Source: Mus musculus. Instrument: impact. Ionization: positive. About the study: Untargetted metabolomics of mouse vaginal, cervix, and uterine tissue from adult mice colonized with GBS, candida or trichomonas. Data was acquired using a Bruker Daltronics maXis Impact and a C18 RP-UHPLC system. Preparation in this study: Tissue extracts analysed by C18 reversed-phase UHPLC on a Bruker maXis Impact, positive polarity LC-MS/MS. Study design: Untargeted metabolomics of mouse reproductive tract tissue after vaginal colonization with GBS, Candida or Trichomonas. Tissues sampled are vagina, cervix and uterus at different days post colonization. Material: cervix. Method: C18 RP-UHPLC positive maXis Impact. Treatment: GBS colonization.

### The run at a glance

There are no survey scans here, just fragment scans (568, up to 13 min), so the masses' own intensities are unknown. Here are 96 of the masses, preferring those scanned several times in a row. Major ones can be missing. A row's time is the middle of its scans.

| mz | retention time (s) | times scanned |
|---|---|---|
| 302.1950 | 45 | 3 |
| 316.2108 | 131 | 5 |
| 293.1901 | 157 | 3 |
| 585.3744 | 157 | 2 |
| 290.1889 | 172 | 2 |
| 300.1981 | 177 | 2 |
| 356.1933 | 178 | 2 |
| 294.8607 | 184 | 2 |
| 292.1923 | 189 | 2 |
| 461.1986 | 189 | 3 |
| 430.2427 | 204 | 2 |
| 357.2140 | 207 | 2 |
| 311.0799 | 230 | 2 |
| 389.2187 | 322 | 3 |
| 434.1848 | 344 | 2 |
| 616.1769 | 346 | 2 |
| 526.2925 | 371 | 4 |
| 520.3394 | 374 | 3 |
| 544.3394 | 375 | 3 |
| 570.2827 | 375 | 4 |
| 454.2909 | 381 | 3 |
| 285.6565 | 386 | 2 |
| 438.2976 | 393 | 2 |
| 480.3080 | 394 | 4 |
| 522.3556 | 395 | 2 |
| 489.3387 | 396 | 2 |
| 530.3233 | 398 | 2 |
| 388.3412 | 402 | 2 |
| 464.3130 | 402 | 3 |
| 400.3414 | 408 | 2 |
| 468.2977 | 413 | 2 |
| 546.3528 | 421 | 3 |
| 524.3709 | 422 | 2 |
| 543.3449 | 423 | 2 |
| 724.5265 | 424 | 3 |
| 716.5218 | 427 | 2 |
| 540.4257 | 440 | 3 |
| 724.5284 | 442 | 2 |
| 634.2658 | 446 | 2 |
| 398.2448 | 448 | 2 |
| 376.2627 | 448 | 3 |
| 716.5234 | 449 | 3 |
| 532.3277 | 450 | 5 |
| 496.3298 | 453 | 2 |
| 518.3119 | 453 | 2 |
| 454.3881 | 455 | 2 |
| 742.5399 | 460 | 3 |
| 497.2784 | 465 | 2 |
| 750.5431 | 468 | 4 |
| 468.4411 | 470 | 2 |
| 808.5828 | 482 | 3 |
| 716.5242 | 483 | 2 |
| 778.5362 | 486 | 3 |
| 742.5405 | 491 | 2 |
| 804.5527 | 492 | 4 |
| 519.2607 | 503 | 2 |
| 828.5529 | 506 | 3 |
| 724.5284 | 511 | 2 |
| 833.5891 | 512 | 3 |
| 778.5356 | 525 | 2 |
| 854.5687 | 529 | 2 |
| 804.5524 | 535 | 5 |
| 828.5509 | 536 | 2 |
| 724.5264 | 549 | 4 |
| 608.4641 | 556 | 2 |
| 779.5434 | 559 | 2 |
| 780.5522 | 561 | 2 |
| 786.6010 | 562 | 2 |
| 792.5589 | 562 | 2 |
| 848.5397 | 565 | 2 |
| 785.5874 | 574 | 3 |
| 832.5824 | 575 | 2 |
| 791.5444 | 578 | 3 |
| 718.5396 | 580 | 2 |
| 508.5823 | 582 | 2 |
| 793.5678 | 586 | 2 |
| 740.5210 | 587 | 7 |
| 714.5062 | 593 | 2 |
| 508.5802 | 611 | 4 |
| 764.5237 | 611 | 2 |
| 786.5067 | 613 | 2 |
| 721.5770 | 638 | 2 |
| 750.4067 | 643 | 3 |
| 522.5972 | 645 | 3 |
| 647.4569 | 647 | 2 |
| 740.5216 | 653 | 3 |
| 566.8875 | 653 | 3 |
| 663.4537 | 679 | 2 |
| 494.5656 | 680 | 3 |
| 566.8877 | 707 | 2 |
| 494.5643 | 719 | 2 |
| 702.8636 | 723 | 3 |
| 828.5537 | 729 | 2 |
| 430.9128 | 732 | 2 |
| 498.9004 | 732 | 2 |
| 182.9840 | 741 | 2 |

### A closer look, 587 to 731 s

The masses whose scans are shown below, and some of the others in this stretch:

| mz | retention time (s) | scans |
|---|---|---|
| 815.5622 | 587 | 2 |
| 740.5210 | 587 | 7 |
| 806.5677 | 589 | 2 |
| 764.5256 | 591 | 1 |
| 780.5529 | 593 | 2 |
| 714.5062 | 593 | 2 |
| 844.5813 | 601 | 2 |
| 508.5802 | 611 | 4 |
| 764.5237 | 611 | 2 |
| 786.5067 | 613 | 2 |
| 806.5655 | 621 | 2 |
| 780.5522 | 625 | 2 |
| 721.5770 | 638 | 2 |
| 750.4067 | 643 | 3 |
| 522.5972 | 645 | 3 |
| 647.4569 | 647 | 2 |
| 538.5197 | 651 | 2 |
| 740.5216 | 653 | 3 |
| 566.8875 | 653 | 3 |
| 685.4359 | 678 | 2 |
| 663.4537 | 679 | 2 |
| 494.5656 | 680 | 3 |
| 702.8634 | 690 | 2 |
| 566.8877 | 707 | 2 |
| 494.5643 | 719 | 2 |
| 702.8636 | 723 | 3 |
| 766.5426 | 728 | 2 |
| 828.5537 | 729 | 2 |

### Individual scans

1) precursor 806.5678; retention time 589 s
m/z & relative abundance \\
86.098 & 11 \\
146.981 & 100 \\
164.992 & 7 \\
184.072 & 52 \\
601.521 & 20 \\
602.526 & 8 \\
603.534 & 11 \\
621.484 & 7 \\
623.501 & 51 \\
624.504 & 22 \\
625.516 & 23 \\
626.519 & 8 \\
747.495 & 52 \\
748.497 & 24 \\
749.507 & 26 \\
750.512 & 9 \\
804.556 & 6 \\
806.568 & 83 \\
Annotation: Best ion formula, uncertain: C44H82NNaO8P+. (p = 0.74). Likely class: Glycerophospholipids.
Assigned peaks: 146.981 C2H5NaO4P+; 164.992 C2H7NaO5P+; 747.495 C41H73NaO8P+ (C3H9N lost); 749.507 C41H75NaO8P+ (C3H7N lost); 806.568 C44H82NNaO8P+ (precursor)

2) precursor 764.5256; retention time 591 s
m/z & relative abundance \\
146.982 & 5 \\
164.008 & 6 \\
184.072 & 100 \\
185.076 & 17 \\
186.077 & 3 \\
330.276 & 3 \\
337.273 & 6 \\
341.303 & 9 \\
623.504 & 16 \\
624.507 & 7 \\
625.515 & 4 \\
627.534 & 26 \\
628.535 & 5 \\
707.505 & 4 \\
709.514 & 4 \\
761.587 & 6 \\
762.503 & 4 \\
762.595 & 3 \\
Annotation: Best ion formula, uncertain: C43H75NO8P+. (p = 0.81). Likely class: Glycerophospholipids.
Assigned peaks: 337.273 C21H37O3+; 341.303 C21H41O3+; 623.504 C41H67O4+ (C2H8NO4P lost); 627.534 C41H71O4+ (C2H4NO4P lost)

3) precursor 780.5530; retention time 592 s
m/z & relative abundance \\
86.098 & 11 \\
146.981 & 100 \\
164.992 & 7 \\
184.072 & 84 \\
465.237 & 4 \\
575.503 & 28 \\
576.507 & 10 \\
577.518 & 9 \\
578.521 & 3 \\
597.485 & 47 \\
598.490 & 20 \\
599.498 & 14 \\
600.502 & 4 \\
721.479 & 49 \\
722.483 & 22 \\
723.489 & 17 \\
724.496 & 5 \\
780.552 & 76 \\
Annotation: A weak lead: PC 34:2, C42H80NO8P, [M+Na]+. (p = 0.54).
Assigned peaks: 146.981 C2H5NaO4P+; 164.992 C2H7NaO5P+; 721.479 C39H71NaO8P+ (C3H9N lost); 723.489 C39H73NaO8P+ (C3H7N lost); 780.552 C42H80NNaO8P+ (precursor)

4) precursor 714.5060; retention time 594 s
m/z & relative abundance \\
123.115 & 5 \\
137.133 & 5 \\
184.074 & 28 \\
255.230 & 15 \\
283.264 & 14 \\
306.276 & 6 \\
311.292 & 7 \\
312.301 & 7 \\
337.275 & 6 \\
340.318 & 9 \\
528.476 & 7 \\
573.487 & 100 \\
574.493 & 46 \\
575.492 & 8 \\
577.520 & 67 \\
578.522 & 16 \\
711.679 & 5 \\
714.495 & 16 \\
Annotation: Ion formula C39H73NO8P+; adduct and structure open. (p = 1.00). Likely class: Glycerophospholipids.
Assigned peaks: 137.133 C10H17+; 255.230 C16H31O2+; 283.264 C18H35O2+; 311.292 C20H39O2+; 337.275 C21H37O3+; 340.318 C21H42NO2+; 528.476 C35H62NO2+ (C4H11O6P lost); 573.487 C37H65O4+ (C2H8NO4P lost); 577.520 C37H69O4+ (C2H4NO4P lost)

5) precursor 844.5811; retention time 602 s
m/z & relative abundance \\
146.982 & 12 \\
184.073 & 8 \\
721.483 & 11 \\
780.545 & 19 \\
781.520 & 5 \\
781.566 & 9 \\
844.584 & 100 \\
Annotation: Best ion formula, uncertain: C47H84NNaO8P+.
Assigned peaks: 146.982 C2H5NaO4P+; 844.584 C47H84NNaO8P+ (precursor)

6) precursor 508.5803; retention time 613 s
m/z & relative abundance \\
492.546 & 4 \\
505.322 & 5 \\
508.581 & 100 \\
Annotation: Best ion formula, uncertain: C35H74N+. This scan alone may not settle the call.

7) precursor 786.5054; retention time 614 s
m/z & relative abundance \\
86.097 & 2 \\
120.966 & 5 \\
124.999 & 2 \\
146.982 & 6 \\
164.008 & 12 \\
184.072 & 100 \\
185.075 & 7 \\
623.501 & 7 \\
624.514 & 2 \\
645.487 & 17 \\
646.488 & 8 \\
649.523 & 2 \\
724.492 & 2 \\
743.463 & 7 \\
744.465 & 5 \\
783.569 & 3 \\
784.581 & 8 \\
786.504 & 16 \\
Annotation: Best ion formula, uncertain: C43H74NNaO8P+. (p = 0.52). Likely class: Glycerophospholipids.
Assigned peaks: 146.982 C2H5NaO4P+; 164.008 C2H8NNaO4P+; 743.463 C41H69NaO8P+ (C2H5N lost); 786.504 C43H74NNaO8P+ (precursor)

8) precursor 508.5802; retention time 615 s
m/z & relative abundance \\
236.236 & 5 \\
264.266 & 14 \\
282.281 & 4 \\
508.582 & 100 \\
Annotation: Best ion formula, uncertain: C35H74N+. This scan alone may not settle the call.

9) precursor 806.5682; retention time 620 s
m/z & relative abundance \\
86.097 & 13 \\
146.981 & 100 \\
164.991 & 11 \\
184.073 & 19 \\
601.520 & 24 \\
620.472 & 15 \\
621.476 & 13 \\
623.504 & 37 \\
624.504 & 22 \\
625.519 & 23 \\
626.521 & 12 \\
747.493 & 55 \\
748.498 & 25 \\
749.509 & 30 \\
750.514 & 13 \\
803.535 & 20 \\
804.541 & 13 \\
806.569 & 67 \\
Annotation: Best ion formula, uncertain: C46H81NO8P+. (p = 0.63). Likely class: Glycerophospholipids.
Assigned peaks: 86.097 C5H12N+; 601.520 C39H69O4+; 747.493 C43H72O8P+ (C3H9N lost); 749.509 C43H74O8P+ (C3H7N lost); 806.569 C46H81NO8P+ (precursor)

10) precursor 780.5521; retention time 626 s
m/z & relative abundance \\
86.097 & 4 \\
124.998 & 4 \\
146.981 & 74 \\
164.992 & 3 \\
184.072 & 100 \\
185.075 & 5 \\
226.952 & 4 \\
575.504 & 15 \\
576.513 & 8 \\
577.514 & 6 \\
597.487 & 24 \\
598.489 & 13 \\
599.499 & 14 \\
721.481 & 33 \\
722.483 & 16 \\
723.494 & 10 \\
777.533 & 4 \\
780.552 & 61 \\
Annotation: Best ion formula, uncertain: C42H80NNaO8P+. (p = 0.62). Likely class: Glycerophospholipids.
Assigned peaks: 86.097 C5H12N+; 146.981 C2H5NaO4P+; 598.489 C33H70NNaO4P+ (C9H10O4 lost); 721.481 C39H71NaO8P+ (C3H9N lost); 723.494 C39H73NaO8P+ (C3H7N lost); 780.552 C42H80NNaO8P+ (precursor)

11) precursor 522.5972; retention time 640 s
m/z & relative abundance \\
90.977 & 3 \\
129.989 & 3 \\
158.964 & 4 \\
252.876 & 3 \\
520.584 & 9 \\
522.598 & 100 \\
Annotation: Ion formula C36H76N+; adduct and structure open.

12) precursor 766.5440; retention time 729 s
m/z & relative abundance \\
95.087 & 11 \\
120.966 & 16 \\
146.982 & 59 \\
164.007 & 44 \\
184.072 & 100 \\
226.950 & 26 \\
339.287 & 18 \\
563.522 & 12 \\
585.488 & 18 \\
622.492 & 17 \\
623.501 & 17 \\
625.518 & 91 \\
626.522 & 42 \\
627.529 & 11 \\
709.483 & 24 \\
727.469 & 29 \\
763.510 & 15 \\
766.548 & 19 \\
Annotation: Ion formula C43H77NO8P+; adduct and structure open. (p = 0.98). Likely class: Glycerophospholipids.
Assigned peaks: 339.287 C21H39O3+; 563.522 C40H67O+; 585.488 C38H65O4+ (C5H12NO4P lost); 625.518 C41H69O4+ (C2H8NO4P lost); 709.483 C40H70O8P+ (C3H7N lost)

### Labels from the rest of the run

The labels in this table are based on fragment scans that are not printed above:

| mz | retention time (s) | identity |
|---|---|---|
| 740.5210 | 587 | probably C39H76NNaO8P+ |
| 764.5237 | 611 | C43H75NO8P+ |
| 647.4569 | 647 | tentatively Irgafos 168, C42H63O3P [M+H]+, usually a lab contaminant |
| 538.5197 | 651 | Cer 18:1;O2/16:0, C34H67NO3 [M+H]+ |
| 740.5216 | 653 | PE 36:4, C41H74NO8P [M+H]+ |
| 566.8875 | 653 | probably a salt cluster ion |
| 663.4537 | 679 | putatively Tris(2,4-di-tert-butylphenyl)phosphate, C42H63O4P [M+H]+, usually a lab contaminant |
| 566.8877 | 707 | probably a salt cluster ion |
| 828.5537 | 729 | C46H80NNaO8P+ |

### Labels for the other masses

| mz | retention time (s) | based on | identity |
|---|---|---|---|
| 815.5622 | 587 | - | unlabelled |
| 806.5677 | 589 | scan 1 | tentatively C44H82NNaO8P+ |
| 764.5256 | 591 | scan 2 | tentatively C43H75NO8P+ |
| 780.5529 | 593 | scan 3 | tentatively PC 34:2, C42H80NO8P [M+Na]+ |
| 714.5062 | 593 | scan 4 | C39H73NO8P+ |
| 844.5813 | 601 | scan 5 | tentatively C47H84NNaO8P+ |
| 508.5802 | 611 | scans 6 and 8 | tentatively C35H74N+ |
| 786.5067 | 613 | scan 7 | tentatively C43H74NNaO8P+ |
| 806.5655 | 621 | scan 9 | tentatively C46H81NO8P+ |
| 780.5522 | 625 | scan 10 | tentatively C42H80NNaO8P+ |
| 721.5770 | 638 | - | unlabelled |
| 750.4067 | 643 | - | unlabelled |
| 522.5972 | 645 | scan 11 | probably C36H76N+ |
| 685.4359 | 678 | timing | probably [M+Na]+ of the molecule that gives 663.4537 (putatively Tris(2,4-di-tert-butylphenyl)phosphate), usually a lab contaminant |
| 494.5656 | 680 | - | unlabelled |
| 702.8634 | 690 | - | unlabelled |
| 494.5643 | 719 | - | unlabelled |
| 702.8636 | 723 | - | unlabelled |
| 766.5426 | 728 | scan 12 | C43H77NO8P+ |

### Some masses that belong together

- At 679 s, 2 masses probably come from one molecule, putatively Tris(2,4-di-tert-butylphenyl)phosphate (C42H63O4P), usually a lab contaminant: 663.4537 [M+H]+ and 685.4359 [M+Na]+.